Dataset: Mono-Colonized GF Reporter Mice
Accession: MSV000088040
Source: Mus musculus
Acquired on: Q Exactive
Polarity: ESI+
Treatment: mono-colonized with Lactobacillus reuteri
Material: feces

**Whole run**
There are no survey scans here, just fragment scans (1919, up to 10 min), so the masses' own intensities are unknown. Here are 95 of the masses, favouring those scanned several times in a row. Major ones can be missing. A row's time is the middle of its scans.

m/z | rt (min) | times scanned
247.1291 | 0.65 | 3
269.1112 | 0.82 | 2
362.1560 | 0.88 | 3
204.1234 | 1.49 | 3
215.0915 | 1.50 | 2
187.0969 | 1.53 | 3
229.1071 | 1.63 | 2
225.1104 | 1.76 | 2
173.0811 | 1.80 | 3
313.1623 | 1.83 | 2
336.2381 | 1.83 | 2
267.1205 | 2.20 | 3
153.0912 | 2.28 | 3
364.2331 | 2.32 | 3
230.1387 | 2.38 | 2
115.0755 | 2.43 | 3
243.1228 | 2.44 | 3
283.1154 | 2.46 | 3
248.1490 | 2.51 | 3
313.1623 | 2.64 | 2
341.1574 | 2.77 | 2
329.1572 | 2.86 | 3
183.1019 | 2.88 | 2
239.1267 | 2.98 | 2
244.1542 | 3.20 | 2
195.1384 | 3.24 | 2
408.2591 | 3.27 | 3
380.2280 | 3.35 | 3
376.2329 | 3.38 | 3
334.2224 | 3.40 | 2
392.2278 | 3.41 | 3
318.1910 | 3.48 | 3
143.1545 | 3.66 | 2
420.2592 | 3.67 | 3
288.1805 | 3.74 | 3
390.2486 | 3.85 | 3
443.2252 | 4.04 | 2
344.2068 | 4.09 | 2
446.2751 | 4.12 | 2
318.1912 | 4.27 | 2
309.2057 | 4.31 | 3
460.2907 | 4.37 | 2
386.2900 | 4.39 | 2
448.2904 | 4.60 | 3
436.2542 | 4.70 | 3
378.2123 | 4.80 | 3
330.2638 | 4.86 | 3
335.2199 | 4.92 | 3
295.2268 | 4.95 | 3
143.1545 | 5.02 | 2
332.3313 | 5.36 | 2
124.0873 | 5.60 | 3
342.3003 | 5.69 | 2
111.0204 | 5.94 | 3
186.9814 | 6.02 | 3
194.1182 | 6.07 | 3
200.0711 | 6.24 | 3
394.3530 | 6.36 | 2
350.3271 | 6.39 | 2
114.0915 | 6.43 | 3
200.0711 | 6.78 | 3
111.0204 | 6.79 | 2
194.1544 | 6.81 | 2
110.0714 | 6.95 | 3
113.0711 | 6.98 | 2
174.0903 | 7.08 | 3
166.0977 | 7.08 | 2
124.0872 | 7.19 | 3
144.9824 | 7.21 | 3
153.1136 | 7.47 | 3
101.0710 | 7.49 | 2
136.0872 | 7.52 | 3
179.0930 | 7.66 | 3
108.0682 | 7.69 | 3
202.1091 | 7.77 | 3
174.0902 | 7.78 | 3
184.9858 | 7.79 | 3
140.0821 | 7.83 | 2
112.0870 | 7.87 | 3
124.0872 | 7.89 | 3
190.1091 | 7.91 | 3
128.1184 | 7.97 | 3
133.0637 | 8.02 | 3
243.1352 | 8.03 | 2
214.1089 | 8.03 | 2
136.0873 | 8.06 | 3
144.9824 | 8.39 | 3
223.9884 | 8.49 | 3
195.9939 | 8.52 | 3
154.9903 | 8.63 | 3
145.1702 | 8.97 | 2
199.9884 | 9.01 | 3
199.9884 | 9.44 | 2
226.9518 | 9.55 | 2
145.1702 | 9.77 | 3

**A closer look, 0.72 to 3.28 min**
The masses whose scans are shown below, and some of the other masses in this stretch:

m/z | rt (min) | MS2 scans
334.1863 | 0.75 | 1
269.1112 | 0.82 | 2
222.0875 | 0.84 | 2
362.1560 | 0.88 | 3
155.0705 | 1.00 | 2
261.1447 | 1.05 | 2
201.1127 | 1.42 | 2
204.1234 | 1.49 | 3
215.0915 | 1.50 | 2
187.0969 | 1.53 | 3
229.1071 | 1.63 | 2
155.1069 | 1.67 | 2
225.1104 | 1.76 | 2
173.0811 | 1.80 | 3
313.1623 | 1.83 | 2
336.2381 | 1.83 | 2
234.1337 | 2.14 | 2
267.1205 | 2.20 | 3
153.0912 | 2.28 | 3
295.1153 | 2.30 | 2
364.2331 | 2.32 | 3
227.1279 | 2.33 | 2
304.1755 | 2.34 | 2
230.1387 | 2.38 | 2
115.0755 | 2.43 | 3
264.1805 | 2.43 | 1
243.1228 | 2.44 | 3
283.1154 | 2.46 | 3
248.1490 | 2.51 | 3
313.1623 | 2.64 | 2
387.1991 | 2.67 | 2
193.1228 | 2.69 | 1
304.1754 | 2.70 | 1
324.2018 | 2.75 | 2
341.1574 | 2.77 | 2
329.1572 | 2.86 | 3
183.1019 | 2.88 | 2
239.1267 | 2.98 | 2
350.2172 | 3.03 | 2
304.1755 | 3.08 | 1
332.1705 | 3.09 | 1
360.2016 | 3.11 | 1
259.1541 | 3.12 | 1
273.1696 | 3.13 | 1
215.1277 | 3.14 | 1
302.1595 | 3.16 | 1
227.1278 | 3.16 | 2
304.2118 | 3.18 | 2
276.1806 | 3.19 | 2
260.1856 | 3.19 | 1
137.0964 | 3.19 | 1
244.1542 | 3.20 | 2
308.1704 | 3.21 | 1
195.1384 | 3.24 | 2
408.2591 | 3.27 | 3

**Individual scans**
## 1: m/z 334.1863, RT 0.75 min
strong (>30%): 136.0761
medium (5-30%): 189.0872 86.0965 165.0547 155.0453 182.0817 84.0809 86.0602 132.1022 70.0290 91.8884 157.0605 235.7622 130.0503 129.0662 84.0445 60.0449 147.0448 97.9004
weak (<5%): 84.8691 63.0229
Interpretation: Small ions: 155.0453 C6H7N2O3+, 132.1022 C6H14NO2+, 86.0965 C5H12N+, 86.0602 C4H8NO+, 84.0809 C5H10N+. Formula candidates: C15H28NO7+ 0.37. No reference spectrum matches.

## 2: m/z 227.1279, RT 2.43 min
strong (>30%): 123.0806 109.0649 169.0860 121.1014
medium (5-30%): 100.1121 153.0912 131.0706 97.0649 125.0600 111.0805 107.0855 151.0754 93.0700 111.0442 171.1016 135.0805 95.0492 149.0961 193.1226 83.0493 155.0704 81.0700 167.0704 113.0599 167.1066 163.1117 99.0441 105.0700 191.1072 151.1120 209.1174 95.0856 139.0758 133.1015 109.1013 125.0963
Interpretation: Assigned product ions: 169.0860 C9H13O3+, 153.0912 C9H13O2+, 109.0649 C7H9O+. Ion formula C12H19O4+; adduct and structure open. Estimated probability 1.00.

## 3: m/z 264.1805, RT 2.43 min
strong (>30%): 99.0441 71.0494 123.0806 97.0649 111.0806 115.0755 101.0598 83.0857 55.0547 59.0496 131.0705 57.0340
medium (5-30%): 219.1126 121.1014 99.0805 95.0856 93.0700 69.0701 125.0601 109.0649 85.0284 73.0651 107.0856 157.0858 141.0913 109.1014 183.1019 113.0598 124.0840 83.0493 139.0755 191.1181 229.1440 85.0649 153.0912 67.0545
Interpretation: Peaks explained: 99.0441 C5H7O2+, 97.0649 C6H9O+, 71.0494 C4H7O+. Likely formula C12H22O5 ([M+NH4]+, ion C12H26NO5+). Estimated probability 0.98.

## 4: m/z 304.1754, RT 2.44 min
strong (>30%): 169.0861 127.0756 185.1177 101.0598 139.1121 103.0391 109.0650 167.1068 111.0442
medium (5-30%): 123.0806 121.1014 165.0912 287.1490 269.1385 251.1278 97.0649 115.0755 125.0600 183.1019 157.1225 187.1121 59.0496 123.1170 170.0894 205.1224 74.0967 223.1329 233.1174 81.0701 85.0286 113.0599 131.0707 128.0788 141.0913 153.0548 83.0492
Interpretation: Peaks explained: 185.1177 C10H17O3+, 169.0861 C9H13O3+, 139.1121 C9H15O+, 127.0756 C7H11O2+, 103.0391 C4H7O3+, 101.0598 C5H9O2+. Ion formula C14H26NO6+; adduct and structure open. Estimated probability 1.00.

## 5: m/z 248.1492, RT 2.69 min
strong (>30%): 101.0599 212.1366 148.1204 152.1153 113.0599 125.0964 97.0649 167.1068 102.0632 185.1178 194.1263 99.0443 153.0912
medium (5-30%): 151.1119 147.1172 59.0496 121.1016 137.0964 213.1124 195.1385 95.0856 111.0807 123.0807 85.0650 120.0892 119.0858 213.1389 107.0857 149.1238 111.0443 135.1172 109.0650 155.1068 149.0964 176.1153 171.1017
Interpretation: Likely formula C11H18O5 ([M+NH4]+, ion C11H22NO5+). Estimated probability 0.92.

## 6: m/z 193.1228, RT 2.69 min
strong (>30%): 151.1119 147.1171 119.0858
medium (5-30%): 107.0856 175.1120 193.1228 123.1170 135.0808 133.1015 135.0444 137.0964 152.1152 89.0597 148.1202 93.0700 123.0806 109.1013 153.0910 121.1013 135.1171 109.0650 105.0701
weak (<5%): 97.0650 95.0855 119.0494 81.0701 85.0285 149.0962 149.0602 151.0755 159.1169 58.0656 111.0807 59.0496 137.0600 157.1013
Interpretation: Peaks explained: 175.1120 C12H15O+, 151.1119 C10H15O+, 147.1171 C11H15+, 123.1170 C9H15+, 119.0858 C9H11+, 107.0856 C8H11+. Ion formula C12H17O2+; adduct and structure open. Estimated probability 1.00.

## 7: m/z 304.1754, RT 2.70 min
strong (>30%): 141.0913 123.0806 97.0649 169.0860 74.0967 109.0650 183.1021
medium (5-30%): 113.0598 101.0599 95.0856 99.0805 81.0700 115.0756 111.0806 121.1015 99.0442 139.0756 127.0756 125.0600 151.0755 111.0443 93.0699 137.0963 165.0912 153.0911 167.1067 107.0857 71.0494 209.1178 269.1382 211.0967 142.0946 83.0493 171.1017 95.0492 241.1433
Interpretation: Assigned ions: 169.0860 C9H13O3+, 141.0913 C8H13O2+, 109.0650 C7H9O+, 97.0649 C6H9O+. Ion formula C14H26NO6+; adduct and structure open. Estimated probability 0.97.

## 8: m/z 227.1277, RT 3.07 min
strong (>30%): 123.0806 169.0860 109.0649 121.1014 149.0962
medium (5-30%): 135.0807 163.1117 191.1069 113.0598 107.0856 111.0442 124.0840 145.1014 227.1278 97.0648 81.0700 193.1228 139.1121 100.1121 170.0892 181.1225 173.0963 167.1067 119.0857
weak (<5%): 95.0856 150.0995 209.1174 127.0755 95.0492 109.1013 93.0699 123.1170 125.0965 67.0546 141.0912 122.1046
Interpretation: Fragment formulas: 191.1069 C12H15O2+, 169.0860 C9H13O3+, 163.1117 C11H15O+, 149.0962 C10H13O+, 135.0807 C9H11O+, 109.0649 C7H9O+. Ion formula C12H19O4+; adduct and structure open. Estimated probability 1.00.

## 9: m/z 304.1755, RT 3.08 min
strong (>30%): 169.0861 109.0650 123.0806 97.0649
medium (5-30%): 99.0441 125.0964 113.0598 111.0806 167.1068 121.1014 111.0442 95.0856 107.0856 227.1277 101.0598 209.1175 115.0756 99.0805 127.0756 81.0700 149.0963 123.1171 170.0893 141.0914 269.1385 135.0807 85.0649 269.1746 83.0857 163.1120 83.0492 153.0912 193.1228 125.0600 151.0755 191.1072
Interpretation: Assigned product ions: 169.0861 C9H13O3+, 109.0650 C7H9O+, 97.0649 C6H9O+. Likely formula C14H22O6 ([M+NH4]+, ion C14H26NO6+). Estimated probability 0.99.

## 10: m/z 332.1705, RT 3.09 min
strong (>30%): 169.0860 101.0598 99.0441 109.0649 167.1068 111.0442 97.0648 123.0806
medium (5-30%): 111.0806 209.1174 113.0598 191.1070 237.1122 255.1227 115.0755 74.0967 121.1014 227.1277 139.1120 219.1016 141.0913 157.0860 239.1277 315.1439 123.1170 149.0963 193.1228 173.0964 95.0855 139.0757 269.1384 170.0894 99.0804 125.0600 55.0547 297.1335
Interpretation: Assigned product ions: 169.0860 C9H13O3+, 101.0598 C5H9O2+, 99.0441 C5H7O2+. Ion formula C15H26NO7+; adduct and structure open. Estimated probability 0.98.

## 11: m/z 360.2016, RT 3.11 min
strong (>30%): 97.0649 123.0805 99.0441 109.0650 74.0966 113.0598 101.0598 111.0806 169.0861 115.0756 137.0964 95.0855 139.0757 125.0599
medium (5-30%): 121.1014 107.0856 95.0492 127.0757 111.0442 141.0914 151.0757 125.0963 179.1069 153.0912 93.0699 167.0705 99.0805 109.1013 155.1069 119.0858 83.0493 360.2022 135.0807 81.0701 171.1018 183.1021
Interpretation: Ion formula C17H30NO7+; adduct and structure open. Estimated probability 0.92.

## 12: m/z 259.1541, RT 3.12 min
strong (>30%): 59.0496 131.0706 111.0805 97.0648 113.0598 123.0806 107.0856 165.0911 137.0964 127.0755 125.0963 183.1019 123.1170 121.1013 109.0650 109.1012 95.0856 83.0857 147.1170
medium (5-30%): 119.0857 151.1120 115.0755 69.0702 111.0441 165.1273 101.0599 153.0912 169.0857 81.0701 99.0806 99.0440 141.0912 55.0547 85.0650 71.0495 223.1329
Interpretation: Peaks explained: 131.0706 C6H11O3+, 111.0805 C7H11O+, 59.0496 C3H7O+. Ion formula C13H23O5+; adduct and structure open. Estimated probability 0.93.

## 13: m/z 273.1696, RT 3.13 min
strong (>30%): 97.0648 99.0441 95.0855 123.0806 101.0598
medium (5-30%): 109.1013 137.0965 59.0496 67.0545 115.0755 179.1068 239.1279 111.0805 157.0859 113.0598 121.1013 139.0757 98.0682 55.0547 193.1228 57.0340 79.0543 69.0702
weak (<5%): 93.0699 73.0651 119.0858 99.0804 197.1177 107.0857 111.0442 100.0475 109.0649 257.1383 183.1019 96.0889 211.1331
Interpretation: Fragment formulas: 137.0965 C9H13O+, 109.1013 C8H13+, 101.0598 C5H9O2+, 99.0441 C5H7O2+, 97.0648 C6H9O+, 95.0855 C7H11+. Ion formula C14H25O5+; adduct and structure open. Estimated probability 0.95.

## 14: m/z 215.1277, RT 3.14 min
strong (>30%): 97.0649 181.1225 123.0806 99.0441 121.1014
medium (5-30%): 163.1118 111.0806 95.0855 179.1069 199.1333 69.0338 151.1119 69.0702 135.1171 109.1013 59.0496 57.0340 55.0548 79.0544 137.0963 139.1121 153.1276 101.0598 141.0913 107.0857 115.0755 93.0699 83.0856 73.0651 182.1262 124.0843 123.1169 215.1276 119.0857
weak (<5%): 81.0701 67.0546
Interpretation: Assigned product ions: 179.1069 C11H15O2+, 111.0806 C7H11O+, 99.0441 C5H7O2+, 97.0649 C6H9O+, 95.0855 C7H11+, 69.0338 C4H5O+. Ion formula C11H19O4+; adduct and structure open. Estimated probability 0.93.

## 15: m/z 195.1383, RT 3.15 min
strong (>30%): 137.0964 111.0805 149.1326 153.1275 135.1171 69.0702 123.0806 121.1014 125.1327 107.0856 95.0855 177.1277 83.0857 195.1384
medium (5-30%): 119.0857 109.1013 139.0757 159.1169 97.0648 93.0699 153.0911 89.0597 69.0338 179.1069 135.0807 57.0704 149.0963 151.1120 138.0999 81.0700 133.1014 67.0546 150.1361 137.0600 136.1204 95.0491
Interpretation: Fragments: 137.0964 C9H13O+, 111.0805 C7H11O+. Ion formula C12H19O2+; adduct and structure open. Estimated probability 1.00.

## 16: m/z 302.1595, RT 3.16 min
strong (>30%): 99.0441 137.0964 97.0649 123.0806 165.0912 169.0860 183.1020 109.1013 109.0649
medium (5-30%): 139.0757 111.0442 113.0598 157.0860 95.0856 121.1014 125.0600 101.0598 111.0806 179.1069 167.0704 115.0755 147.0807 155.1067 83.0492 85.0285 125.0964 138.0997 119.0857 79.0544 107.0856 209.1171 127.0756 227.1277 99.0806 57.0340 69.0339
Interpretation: Fragments: 137.0964 C9H13O+, 99.0441 C5H7O2+. Ion formula C14H24NO6+; adduct and structure open. Estimated probability 0.93.

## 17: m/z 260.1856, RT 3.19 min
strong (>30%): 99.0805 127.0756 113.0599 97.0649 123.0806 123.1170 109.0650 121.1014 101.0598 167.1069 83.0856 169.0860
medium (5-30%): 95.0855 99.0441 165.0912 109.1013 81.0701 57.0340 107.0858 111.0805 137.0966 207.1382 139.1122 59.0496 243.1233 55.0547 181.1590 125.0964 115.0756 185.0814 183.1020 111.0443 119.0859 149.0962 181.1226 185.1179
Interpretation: Assigned ions: 127.0756 C7H11O2+, 113.0599 C6H9O2+, 99.0805 C6H11O+, 97.0649 C6H9O+. Likely formula C13H22O4 ([M+NH4]+, ion C13H26NO4+). Estimated probability 0.91.

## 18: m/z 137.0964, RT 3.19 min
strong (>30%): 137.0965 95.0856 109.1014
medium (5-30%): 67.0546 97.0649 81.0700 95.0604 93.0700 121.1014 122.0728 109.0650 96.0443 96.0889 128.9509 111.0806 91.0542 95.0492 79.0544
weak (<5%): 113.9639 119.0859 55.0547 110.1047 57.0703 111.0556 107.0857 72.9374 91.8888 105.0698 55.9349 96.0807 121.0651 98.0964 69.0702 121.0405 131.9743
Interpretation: Fragment formulas: 109.1014 C8H13+, 97.0649 C6H9O+, 95.0856 C7H11+, 67.0546 C5H7+. Ion formula C9H13O+; adduct and structure open. Estimated probability 1.00.

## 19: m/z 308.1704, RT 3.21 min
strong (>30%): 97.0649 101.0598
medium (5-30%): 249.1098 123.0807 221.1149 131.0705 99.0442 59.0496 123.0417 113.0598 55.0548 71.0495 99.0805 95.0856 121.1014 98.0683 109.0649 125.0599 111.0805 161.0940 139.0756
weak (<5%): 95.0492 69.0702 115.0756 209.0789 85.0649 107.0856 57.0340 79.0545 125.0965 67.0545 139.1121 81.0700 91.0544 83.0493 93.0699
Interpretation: Peaks explained: 131.0705 C6H11O3+, 101.0598 C5H9O2+, 97.0649 C6H9O+. Likely formula C13H22O7 ([M+NH4]+, ion C13H26NO7+). Estimated probability 0.94.

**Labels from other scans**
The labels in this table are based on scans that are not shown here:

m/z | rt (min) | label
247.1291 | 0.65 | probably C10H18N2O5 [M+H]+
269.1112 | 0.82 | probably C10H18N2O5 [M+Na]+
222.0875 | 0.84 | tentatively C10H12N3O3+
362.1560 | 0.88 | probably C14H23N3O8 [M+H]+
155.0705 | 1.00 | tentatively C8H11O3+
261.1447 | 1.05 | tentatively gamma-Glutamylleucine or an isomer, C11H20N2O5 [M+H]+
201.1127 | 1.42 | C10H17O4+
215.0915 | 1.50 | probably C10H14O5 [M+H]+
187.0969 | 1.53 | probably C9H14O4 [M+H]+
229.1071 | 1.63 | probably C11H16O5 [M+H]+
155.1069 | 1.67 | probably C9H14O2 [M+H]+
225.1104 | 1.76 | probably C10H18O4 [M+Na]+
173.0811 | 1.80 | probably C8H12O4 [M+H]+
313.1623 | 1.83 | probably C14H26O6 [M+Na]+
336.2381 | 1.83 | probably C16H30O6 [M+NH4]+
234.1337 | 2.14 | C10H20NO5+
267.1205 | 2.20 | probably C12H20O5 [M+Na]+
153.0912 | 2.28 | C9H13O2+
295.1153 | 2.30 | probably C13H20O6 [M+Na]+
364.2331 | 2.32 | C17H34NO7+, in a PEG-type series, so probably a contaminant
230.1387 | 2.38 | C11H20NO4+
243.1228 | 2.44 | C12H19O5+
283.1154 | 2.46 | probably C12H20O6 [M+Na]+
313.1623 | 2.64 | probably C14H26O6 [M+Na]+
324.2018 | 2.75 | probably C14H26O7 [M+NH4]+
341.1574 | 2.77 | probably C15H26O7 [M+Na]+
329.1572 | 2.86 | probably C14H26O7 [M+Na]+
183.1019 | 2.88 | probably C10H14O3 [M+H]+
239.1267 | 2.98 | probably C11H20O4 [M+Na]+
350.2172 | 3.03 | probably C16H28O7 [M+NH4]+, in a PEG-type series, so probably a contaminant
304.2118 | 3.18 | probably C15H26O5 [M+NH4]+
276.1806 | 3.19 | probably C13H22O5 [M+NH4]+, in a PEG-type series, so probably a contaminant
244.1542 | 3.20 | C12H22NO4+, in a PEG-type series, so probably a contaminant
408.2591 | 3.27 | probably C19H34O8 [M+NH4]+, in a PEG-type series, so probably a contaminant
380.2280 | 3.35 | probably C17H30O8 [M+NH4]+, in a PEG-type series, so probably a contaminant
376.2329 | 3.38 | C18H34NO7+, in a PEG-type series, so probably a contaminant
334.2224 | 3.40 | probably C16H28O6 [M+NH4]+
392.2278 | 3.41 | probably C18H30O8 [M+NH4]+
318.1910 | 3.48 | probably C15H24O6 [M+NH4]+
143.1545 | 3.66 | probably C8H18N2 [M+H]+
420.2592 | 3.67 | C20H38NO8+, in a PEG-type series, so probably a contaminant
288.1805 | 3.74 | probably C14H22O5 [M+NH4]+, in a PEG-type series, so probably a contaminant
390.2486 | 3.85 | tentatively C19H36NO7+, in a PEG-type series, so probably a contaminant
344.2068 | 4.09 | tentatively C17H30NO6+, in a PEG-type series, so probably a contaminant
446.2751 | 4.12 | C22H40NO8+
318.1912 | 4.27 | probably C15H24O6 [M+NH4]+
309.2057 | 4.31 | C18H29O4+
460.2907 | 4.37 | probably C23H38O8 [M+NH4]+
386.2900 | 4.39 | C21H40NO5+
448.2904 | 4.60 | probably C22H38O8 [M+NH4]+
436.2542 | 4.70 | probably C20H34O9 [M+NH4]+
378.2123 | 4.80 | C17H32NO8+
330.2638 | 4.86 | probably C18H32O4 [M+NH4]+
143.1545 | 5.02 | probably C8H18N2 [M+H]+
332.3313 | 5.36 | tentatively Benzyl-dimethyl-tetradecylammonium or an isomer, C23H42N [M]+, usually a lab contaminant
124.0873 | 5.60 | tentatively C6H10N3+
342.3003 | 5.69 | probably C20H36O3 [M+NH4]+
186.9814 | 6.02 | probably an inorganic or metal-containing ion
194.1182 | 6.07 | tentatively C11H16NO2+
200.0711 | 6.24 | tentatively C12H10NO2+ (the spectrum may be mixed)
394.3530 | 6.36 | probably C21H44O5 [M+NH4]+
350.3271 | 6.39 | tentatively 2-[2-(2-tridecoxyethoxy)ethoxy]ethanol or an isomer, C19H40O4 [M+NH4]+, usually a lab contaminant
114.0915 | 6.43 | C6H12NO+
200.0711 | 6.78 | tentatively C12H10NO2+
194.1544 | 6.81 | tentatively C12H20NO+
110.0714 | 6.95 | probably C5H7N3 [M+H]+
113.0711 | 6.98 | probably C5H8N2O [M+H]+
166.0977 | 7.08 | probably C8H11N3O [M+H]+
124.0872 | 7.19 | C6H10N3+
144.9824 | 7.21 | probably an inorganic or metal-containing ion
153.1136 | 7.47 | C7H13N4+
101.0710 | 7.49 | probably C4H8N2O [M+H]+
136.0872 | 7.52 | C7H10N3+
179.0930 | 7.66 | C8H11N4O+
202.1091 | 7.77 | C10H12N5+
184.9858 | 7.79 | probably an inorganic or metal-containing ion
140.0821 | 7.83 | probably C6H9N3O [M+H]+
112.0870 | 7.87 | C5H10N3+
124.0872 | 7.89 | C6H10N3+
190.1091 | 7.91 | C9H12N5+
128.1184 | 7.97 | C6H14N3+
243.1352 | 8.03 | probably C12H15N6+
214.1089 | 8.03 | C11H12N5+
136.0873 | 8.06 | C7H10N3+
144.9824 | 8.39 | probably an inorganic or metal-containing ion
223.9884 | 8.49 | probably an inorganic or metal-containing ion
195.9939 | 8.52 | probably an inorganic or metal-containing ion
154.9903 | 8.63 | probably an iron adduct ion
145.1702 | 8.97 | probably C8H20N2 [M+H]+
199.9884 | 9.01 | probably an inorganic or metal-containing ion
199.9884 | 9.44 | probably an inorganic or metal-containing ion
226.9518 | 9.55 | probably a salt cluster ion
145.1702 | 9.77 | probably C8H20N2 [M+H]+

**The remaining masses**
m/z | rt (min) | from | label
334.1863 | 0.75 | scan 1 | unknown
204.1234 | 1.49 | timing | probably [M+NH4]+ of the molecule that gives 187.0969 (C9H14O4)
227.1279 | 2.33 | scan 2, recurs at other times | C12H19O4+ (perhaps background, or a peak's tail)
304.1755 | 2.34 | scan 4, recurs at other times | C14H26NO6+ (perhaps background, or a peak's tail)
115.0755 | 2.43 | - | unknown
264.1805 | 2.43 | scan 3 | probably C12H22O5 [M+NH4]+
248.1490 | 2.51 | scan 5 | probably C11H18O5 [M+NH4]+, in a PEG-type series, so probably a contaminant
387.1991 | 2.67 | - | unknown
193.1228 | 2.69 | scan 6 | C12H17O2+
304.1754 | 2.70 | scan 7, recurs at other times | C14H26NO6+ (perhaps background, or a peak's tail)
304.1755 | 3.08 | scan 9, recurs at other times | probably C14H22O6 [M+NH4]+ (perhaps background, or a peak's tail)
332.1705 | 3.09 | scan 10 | C15H26NO7+
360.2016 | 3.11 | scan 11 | C17H30NO7+
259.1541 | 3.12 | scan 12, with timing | probably [M+H]+ of the molecule that gives 276.1806 (C13H22O5), in a PEG-type series, so probably a contaminant
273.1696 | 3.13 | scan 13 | C14H25O5+
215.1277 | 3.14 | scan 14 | C11H19O4+
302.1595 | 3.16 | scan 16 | C14H24NO6+
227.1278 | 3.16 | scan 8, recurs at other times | C12H19O4+ (perhaps background, or a peak's tail)
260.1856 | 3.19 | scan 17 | probably C13H22O4 [M+NH4]+
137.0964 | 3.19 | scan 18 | C9H13O+
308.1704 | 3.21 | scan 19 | probably C13H22O7 [M+NH4]+
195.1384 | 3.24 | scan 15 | C12H19O2+
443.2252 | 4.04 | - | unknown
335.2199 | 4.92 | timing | probably [M+Na]+ of the molecule that gives 330.2638 (C18H32O4)
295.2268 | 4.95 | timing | probably [M+H-H2O]+ of the molecule that gives 330.2638 (C18H32O4)
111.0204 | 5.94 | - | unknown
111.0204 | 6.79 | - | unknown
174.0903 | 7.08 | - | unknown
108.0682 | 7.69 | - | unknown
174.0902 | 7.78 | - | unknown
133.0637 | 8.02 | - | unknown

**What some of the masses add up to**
- At 1.53 min, 2 masses probably come from one molecule, C9H14O4: 187.0969 [M+H]+ and 204.1234 [M+NH4]+.
- At 3.19 min, 2 masses probably come from one molecule, C13H22O5, in a PEG-type series, so probably a contaminant: 276.1806 [M+NH4]+ and 259.1541 [M+H]+.
- At 4.86 min, 3 masses probably come from one molecule, C18H32O4: 330.2638 [M+NH4]+, 335.2199 [M+Na]+ and 295.2268 [M+H-H2O]+.